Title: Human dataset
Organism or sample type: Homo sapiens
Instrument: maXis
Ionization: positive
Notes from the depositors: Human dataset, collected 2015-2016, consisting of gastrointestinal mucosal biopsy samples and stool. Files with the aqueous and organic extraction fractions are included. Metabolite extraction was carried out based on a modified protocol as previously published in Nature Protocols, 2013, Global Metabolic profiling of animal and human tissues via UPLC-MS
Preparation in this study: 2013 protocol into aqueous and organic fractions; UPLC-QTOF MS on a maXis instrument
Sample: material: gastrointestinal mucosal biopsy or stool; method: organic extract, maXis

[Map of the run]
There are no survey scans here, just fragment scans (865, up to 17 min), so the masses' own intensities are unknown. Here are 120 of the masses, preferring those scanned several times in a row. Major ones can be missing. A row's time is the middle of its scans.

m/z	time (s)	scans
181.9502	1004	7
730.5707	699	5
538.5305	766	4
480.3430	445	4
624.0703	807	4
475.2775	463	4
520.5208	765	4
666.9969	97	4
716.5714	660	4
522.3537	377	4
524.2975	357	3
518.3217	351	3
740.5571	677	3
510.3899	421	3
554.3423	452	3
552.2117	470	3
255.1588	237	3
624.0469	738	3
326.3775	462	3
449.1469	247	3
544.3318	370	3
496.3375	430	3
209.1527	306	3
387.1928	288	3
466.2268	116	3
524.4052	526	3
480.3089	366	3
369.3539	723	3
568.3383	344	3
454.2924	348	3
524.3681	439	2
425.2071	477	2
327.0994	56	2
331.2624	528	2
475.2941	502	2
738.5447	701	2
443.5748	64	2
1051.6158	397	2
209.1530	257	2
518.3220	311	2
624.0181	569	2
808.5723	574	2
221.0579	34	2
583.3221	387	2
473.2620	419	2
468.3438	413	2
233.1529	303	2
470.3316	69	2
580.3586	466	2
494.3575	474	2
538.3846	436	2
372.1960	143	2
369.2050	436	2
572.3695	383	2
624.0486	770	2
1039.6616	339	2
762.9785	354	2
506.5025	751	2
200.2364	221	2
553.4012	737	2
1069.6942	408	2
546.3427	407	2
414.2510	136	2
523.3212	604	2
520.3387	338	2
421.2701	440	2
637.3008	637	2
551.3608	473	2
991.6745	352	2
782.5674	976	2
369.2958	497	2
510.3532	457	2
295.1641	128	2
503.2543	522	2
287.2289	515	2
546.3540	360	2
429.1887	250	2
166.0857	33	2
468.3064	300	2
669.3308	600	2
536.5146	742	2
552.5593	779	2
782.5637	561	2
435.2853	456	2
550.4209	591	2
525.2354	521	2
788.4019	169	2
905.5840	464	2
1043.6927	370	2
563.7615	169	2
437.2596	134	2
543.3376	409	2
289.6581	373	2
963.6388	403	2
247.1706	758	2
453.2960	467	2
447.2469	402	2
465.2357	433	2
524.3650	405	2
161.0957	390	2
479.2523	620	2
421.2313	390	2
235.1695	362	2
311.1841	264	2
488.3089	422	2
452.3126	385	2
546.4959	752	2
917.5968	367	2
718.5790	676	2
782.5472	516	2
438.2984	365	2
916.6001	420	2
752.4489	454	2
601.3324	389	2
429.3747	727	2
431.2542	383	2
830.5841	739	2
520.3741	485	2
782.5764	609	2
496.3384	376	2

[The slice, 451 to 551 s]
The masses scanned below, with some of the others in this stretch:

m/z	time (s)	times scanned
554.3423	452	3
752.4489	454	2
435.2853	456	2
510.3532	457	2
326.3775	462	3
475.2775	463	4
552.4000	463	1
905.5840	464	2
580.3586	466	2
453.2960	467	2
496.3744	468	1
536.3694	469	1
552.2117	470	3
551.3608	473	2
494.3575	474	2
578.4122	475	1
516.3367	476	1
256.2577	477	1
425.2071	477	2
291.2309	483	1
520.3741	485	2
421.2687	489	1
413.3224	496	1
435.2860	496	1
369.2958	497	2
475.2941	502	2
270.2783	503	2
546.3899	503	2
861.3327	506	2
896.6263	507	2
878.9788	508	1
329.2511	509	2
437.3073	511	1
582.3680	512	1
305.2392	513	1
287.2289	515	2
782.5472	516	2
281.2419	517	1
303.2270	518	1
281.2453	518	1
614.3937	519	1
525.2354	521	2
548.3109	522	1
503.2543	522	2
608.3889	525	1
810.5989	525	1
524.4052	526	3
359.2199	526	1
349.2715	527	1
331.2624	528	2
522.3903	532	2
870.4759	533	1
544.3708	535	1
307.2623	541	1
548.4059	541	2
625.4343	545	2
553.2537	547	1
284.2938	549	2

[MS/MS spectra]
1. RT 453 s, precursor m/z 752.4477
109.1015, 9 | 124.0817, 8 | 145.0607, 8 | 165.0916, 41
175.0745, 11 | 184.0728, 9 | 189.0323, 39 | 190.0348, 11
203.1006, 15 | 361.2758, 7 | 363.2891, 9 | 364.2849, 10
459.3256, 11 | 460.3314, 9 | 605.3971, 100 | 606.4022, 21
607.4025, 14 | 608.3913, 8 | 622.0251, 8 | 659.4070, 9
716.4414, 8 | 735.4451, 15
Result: Small ions: 109.1015 C8H13+. No formula scored well. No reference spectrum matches.

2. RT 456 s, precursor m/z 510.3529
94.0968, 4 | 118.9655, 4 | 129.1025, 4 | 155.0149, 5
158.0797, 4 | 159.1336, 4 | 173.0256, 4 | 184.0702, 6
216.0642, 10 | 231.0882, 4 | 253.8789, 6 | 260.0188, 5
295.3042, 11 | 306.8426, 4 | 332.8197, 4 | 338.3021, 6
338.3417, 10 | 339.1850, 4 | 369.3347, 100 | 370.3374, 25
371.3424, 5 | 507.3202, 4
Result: Ion formula C25H53NO7P+; adduct and structure open. Class: Glycerophospholipids.
Annotated peaks:
  158.0797 C7H12NO3+
  338.3021 C21H40NO2+
  338.3417 C22H44NO+
  369.3347 C23H45O3+

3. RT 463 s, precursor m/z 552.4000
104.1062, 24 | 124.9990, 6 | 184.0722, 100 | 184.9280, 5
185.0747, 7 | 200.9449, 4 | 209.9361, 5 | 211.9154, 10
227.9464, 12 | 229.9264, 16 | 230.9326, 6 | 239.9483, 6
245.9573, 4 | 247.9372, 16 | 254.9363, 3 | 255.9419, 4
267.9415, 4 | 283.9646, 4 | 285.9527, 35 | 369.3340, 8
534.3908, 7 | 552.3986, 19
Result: Level 3: LPC 20:0 | C28H58NO7P | [M+H]+.
Annotated peaks:
  104.1062 C5H14NO+
  124.9990 C2H6O4P+
  184.0722 C5H15NO4P+
  369.3340 C23H45O3+
  534.3908 C28H57NO6P+ (loss of H2O)
  552.3986 precursor

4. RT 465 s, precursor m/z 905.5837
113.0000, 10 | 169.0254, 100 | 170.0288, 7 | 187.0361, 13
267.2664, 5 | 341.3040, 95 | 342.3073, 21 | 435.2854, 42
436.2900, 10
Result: Ion formula C44H91O14P2+; adduct and structure open.
Annotated peaks:
  113.0000 CH6O4P+
  169.0254 C4H10O5P+
  187.0361 C4H12O6P+
  267.2664 C18H35O+
  341.3040 C21H41O3+

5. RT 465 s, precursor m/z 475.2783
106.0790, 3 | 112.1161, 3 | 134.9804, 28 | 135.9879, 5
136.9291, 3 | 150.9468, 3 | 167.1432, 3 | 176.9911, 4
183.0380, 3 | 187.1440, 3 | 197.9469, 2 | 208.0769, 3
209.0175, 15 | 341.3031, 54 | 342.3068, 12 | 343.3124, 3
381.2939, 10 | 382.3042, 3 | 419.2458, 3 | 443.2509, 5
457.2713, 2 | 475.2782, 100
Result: [M+Na]+ of C22H45O7P; probably CCCCCCCCCCCCCCCCCC(=O)OCC(O)COP(=O)(O)OC or a near isomer. Class: Glycerophospholipids.
Annotated peaks:
  134.9804 CH5NaO4P+
  167.1432 C11H19O+
  176.9911 C3H7NaO5P+
  209.0175 C4H11NaO6P+
  341.3031 C21H41O3+
  381.2939 C21H42NaO4+ (loss of CH3O3P)
  443.2509 C21H41NaO6P+ (loss of CH4O)
  475.2782 precursor

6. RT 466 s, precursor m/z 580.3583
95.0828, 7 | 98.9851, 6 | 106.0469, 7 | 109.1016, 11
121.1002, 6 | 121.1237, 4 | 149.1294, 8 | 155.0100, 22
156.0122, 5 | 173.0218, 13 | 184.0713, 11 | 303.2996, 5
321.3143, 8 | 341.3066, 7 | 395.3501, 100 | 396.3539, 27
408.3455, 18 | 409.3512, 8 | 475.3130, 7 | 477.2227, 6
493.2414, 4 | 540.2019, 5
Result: Likely formula C28H54NO9P ([M+H]+, ion C28H55NO9P+). Class: Glycerophospholipids.
Annotated peaks:
  109.1016 C8H13+
  121.1002 C9H13+
  155.0100 C3H8O5P+
  184.0713 C5H15NO4P+
  321.3143 C22H41O+
  395.3501 C25H47O3+
  408.3455 C25H46NO3+

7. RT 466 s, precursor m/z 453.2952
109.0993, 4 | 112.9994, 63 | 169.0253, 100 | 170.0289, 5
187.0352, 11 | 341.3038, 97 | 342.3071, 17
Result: Comes out with scan 5, and the two masses fit one molecule, C22H45O7P, as [M+Na]+ there and [M+H]+ here. That would make the ion C22H46O7P+.
Annotated peaks:
  112.9994 CH6O4P+
  169.0253 C4H10O5P+
  187.0352 C4H12O6P+
  341.3038 C21H41O3+
Structure candidates for C22H45O7P [M+H]+, most likely first:
  CCCCCCCCCCCCCCCCCC(=O)OCC(O)COP(=O)(O)OC, p=0.50
  CCCCCCCCCCCCCCCCCC(=O)OC(CO)COP(=O)(O)OC (in silico), p=0.03
  something else, p=0.47

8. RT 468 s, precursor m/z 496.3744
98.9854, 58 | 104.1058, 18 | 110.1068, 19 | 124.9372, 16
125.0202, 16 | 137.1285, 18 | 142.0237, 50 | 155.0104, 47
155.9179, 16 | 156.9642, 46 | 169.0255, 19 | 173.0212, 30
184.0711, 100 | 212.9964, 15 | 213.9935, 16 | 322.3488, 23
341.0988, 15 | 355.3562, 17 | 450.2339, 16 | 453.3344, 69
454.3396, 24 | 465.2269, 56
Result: Best ion formula, uncertain: C25H55NO6P+. Much of the strong signal is not assigned to this ion.

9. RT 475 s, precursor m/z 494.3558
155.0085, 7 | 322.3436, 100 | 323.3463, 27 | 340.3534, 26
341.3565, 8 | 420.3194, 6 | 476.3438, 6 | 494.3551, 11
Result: [M+H]+ of LPE O-20:1, C25H52NO6P; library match, given at the level the spectrum supports.
Annotated peaks:
  322.3436 C22H44N+
  420.3194 C22H47NO4P+ (loss of C3H6O2)
  494.3551 precursor

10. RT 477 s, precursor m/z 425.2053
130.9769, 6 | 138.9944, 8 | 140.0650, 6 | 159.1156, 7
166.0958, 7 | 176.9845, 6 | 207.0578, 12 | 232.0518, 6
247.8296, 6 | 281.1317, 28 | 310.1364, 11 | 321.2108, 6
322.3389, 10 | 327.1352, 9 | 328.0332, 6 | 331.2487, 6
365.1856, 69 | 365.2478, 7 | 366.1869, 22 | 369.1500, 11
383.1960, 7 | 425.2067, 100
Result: Best ion formula, uncertain: C24H29N2O5+.
Annotated peaks:
  159.1156 C12H15+
  281.1317 C22H17+
  327.1352 C23H19O2+
  365.1856 C22H25N2O3+ (loss of C2H4O2)
  383.1960 C22H27N2O4+ (loss of C2H2O)
  425.2067 precursor

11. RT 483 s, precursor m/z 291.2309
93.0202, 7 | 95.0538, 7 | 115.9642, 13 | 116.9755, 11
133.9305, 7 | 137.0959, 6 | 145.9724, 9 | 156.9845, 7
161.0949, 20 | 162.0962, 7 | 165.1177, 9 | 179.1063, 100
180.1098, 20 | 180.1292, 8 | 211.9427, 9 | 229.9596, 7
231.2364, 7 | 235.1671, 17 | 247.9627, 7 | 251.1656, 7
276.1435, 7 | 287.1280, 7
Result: Ion formula C19H31O2+; adduct and structure open.
Annotated peaks:
  137.0959 C9H13O+
  161.0949 C11H13O+
  179.1063 C11H15O2+
  235.1671 C15H23O2+ (loss of C4H8)

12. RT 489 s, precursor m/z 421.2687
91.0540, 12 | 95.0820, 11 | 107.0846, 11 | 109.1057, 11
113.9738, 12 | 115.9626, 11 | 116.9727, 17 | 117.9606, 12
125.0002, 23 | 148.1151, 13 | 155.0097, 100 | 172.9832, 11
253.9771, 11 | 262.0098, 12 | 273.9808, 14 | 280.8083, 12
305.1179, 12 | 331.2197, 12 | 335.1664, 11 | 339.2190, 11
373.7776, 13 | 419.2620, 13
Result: Best ion formula, uncertain: C21H42O6P+. A better scan would help confirm this.

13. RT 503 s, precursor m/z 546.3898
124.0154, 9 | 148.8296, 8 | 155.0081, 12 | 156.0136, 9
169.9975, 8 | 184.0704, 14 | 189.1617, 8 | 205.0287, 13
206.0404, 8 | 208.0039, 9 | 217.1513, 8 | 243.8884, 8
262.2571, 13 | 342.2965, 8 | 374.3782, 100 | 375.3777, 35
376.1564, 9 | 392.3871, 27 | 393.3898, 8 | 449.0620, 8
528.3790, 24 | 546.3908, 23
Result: Precursor loses H2O to 528.3790. No formula scored well. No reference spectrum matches.

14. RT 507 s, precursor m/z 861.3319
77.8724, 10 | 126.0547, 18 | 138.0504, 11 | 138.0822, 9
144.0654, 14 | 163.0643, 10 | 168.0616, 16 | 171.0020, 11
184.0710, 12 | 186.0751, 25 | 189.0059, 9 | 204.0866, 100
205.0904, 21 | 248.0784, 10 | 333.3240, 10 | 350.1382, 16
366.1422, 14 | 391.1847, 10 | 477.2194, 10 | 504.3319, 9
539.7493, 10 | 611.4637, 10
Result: Best ion formula, uncertain: C34H57N2O23+.
Annotated peaks:
  126.0547 C6H8NO2+
  144.0654 C6H10NO3+
  171.0020 C5H3N2O5+
  186.0751 C8H12NO4+
  204.0866 C8H14NO5+
  333.3240 C22H41N2+
  350.1382 C21H20NO4+
  391.1847 C20H27N2O6+
  504.3319 C29H46NO6+

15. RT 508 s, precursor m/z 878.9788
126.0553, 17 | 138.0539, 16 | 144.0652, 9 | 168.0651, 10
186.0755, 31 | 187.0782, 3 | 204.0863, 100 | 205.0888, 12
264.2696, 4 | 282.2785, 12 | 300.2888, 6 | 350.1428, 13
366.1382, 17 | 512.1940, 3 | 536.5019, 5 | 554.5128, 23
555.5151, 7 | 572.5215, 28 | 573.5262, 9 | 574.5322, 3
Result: Small ions: 144.0652 C6H10NO3+, 126.0553 C6H8NO2+. No formula scored well. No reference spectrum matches.

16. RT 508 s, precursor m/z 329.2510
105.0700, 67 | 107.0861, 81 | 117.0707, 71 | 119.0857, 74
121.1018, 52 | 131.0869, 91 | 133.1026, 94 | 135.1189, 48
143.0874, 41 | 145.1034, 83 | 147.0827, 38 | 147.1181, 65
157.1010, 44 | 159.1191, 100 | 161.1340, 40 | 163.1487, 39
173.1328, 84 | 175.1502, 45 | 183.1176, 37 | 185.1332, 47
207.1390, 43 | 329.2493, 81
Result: Small ions: 119.0857 C9H11+, 107.0861 C8H11+, 105.0700 C8H9+. No formula scored well. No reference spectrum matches.

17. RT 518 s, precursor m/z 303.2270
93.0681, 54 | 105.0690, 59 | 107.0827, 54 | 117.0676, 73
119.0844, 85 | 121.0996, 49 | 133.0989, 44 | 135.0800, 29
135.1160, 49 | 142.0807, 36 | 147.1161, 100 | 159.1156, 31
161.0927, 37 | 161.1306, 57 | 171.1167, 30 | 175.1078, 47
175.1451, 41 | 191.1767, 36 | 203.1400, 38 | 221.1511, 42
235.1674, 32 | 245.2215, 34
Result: Small ions: 135.1160 C10H15+. No formula scored well. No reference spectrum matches.

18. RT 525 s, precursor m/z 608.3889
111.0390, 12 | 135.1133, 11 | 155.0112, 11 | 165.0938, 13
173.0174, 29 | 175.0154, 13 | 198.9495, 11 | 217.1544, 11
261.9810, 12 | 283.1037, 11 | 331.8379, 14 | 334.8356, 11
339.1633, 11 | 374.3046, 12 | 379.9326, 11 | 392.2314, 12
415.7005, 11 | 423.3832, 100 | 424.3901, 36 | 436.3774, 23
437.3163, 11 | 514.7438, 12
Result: Tentatively the lipid LPS 24:1 (C30H58NO9P, [M+H]+).
Annotated peaks:
  175.0154 C6H8O4P+
  283.1037 C13H17NO6+•
  423.3832 C27H51O3+
  436.3774 C27H50NO3+

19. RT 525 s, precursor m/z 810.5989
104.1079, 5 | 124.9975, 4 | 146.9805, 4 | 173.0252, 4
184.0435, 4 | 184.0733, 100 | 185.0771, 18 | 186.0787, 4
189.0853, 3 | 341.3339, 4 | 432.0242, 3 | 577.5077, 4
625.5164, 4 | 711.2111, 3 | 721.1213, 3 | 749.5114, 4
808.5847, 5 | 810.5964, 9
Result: Probably PC 38:4, C46H84NO8P, as [M+H]+.
Annotated peaks:
  184.0733 C5H15NO4P+
  810.5964 precursor

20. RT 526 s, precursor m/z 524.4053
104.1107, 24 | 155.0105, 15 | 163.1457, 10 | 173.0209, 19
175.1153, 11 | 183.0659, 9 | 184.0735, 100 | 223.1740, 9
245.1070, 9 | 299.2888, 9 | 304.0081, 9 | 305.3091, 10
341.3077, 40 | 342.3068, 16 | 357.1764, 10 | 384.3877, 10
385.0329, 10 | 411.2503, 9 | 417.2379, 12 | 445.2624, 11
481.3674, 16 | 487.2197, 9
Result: Ion formula C27H59NO6P+; adduct and structure open.
Annotated peaks:
  155.0105 C3H8O5P+
  173.0209 C3H10O6P+
  184.0735 C5H15NO4P+
  341.3077 C24H39N+•

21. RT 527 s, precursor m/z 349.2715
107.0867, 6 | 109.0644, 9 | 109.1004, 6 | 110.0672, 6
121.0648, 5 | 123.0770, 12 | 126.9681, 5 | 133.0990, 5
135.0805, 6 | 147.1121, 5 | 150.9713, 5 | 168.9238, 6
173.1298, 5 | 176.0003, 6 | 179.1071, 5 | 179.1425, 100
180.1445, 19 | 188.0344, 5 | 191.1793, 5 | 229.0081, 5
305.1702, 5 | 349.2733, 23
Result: Best ion formula, uncertain: C22H37O3+.
Annotated peaks:
  109.0644 C7H9O+
  109.1004 C8H13+
  121.0648 C8H9O+
  135.0805 C9H11O+
  179.1425 C12H19O+
  191.1793 C14H23+
  349.2733 precursor
Structure candidates, most likely first:
  12,15-Epoxy-13,14-dimethyleicosa-10,12,14-trienoic acid, CCCCCc1oc(C=CCCCCCCCCC(=O)O)c(C)c1C as [M+H]+, p=0.14
  CCCC=Cc1oc(CCCCCCCCCCC(=O)O)c(C)c1C as [M+H]+, p=0.10
  C=C(C)CC=CC1OC(C)(CC(=C)C(C)CC=CC(O)CO)CC1C as [M+H]+ (in silico), p=0.05
  Amphidinin A, C=C(C)CC=CC1OC(C)(CC(=C)C(C)CC(O)CC(O)CO)CC1C as [M+H-H2O]+, p=0.04
  something else, p=0.67

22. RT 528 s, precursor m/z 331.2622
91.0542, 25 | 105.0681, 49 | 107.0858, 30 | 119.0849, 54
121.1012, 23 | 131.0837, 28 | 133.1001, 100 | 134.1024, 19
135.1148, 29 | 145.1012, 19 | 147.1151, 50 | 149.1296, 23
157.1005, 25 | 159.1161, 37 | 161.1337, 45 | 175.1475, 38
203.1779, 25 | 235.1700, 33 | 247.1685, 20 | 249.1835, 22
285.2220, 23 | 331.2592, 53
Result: Small ions: 159.1161 C12H15+, 157.1005 C12H13+, 145.1012 C11H13+, 133.1001 C10H13+, 121.1012 C9H13+, 119.0849 C9H11+, 107.0858 C8H11+, 91.0542 C7H7+. No formula scored well. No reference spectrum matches.

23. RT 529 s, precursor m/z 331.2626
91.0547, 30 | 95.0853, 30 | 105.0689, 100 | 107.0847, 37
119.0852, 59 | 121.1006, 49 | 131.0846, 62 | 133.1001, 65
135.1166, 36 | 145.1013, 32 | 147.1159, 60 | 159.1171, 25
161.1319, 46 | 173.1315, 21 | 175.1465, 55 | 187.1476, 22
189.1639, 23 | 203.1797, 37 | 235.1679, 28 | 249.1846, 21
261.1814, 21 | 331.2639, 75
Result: Ion formula C22H35O2+; adduct and structure open.
Annotated peaks:
  91.0547 C7H7+
  95.0853 C7H11+
  105.0689 C8H9+
  107.0847 C8H11+
  119.0852 C9H11+
  121.1006 C9H13+
  131.0846 C10H11+
  133.1001 C10H13+
  135.1166 C10H15+
  145.1013 C11H13+
  147.1159 C11H15+
  159.1171 C12H15+
  161.1319 C12H17+
  173.1315 C13H17+
  175.1465 C13H19+
  187.1476 C14H19+
  189.1639 C14H21+
  203.1797 C15H23+
  235.1679 C15H23O2+ (loss of C7H12)
  249.1846 C16H25O2+ (loss of C6H10)
  331.2639 precursor

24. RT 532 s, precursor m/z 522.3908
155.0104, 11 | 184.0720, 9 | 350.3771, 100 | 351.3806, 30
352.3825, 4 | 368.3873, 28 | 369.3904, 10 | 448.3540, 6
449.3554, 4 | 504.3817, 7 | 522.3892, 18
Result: Tentatively the lipid LPE O-22:1 (C27H56NO6P, [M+H]+).
Annotated peaks:
  155.0104 C3H8O5P+
  184.0720 C5H15NO4P+
  350.3771 C24H48N+
  368.3873 C24H50NO+
  448.3540 C24H51NO4P+ (loss of C3H6O2)
  504.3817 C27H55NO5P+ (loss of H2O)
  522.3892 precursor

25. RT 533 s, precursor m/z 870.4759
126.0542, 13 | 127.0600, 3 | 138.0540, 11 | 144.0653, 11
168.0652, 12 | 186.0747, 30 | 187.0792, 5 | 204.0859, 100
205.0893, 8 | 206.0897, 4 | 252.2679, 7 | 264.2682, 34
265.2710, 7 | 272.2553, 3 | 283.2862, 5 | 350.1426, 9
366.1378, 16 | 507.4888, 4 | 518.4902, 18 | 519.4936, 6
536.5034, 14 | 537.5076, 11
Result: Small ions: 168.0652 C8H10NO3+, 144.0653 C6H10NO3+. No formula scored well. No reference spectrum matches.

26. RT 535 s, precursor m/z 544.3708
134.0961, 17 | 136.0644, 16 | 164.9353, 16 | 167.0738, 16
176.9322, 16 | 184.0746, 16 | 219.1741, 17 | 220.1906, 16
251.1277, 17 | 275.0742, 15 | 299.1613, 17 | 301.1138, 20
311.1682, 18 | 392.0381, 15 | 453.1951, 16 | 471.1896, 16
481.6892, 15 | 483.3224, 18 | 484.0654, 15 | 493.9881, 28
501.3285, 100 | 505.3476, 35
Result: Elutes with scan 24, and the two masses fit one molecule, C27H56NO6P, as [M+H]+ there and [M+Na]+ here. That would make the ion C27H56NNaO6P+.

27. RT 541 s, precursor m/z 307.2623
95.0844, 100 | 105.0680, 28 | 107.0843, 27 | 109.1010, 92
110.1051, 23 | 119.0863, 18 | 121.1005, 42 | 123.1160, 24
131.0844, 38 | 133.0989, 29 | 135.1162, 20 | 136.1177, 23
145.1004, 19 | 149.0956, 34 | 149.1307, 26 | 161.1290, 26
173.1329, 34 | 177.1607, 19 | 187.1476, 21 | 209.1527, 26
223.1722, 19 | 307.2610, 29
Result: Ion formula C20H35O2+; adduct and structure open.
Annotated peaks:
  95.0844 C7H11+
  107.0843 C8H11+
  109.1010 C8H13+
  121.1005 C9H13+
  123.1160 C9H15+
  131.0844 C10H11+
  135.1162 C10H15+
  145.1004 C11H13+
  149.0956 C10H13O+
  209.1527 C13H21O2+ (loss of C7H14)
  307.2610 precursor

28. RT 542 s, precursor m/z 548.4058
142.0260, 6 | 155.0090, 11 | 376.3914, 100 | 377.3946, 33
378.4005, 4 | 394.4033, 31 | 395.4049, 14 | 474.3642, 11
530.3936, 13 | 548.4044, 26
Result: Probably LPE O-24:2, C29H58NO6P, as [M+H]+.
Annotated peaks:
  142.0260 C2H9NO4P+
  155.0090 C3H8O5P+
  376.3914 C26H50N+
  394.4033 C26H52NO+
  530.3936 C29H57NO5P+ (loss of H2O)
  548.4044 precursor

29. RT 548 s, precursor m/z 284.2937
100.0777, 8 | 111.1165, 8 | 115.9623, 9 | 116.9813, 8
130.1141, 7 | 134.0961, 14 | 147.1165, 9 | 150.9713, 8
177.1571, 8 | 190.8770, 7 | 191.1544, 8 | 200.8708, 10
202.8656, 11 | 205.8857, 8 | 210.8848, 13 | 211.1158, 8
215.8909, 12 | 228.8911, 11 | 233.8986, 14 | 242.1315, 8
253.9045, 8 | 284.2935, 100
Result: Best ion formula, uncertain: C18H38NO+.

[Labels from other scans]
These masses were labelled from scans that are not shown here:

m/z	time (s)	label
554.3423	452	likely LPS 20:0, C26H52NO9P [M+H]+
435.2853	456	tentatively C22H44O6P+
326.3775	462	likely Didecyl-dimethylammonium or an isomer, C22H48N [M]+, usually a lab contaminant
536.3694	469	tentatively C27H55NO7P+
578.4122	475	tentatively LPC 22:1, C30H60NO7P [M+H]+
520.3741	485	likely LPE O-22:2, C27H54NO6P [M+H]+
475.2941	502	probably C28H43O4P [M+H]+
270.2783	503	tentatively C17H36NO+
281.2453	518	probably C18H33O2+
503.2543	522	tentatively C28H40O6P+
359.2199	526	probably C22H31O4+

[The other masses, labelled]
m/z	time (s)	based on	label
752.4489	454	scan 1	no label
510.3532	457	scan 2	C25H53NO7P+
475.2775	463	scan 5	likely CCCCCCCCCCCCCCCCCC(=O)OCC(O)COP(=O)(O)OC or an isomer, C22H45O7P [M+Na]+
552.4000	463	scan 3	LPC 20:0, C28H58NO7P [M+H]+
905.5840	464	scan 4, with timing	probably [2M+H]+ of the molecule that gives 475.2775 (likely CCCCCCCCCCCCCCCCCC(=O)OCC(O)COP(=O)(O)OC or an isomer)
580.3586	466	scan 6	probably C28H54NO9P [M+H]+
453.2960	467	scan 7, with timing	probably [M+H]+ of the molecule that gives 475.2775 (likely CCCCCCCCCCCCCCCCCC(=O)OCC(O)COP(=O)(O)OC or an isomer)
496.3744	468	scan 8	tentatively C25H55NO6P+ (the spectrum may be mixed)
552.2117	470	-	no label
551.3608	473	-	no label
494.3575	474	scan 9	putatively LPE O-20:1, C25H52NO6P [M+H]+
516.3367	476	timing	probably [M+Na]+ of the molecule that gives 494.3575 (putatively LPE O-20:1)
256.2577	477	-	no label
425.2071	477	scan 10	tentatively C24H29N2O5+
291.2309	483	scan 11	C19H31O2+
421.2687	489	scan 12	tentatively C21H42O6P+
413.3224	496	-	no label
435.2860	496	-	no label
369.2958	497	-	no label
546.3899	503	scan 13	no label
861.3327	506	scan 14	tentatively C34H57N2O23+
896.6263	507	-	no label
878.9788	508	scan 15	no label
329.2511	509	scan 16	no label
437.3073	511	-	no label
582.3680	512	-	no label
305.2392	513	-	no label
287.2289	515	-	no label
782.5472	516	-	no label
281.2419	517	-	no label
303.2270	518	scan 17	no label
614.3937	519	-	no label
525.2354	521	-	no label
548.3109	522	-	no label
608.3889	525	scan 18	tentatively LPS 24:1, C30H58NO9P [M+H]+
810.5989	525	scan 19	likely PC 38:4, C46H84NO8P [M+H]+
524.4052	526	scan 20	C27H59NO6P+
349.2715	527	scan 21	tentatively C22H37O3+
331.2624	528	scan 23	C22H35O2+
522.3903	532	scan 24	tentatively LPE O-22:1, C27H56NO6P [M+H]+
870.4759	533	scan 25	no label
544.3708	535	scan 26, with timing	probably [M+Na]+ of the molecule that gives 522.3903 (tentatively LPE O-22:1)
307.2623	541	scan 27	C20H35O2+
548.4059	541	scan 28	likely LPE O-24:2, C29H58NO6P [M+H]+
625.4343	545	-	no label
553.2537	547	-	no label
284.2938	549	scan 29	tentatively C18H38NO+

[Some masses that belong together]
- At 463 s, 3 masses probably come from one molecule, likely CCCCCCCCCCCCCCCCCC(=O)OCC(O)COP(=O)(O)OC or an isomer (C22H45O7P): 475.2775 [M+Na]+, 453.2960 [M+H]+ and 905.5840 [2M+H]+.
- At 474 s, 2 masses probably come from one molecule, putatively LPE O-20:1 (C25H52NO6P): 494.3575 [M+H]+ and 516.3367 [M+Na]+.
- At 532 s, 2 masses probably come from one molecule, tentatively LPE O-22:1 (C27H56NO6P): 522.3903 [M+H]+ and 544.3708 [M+Na]+.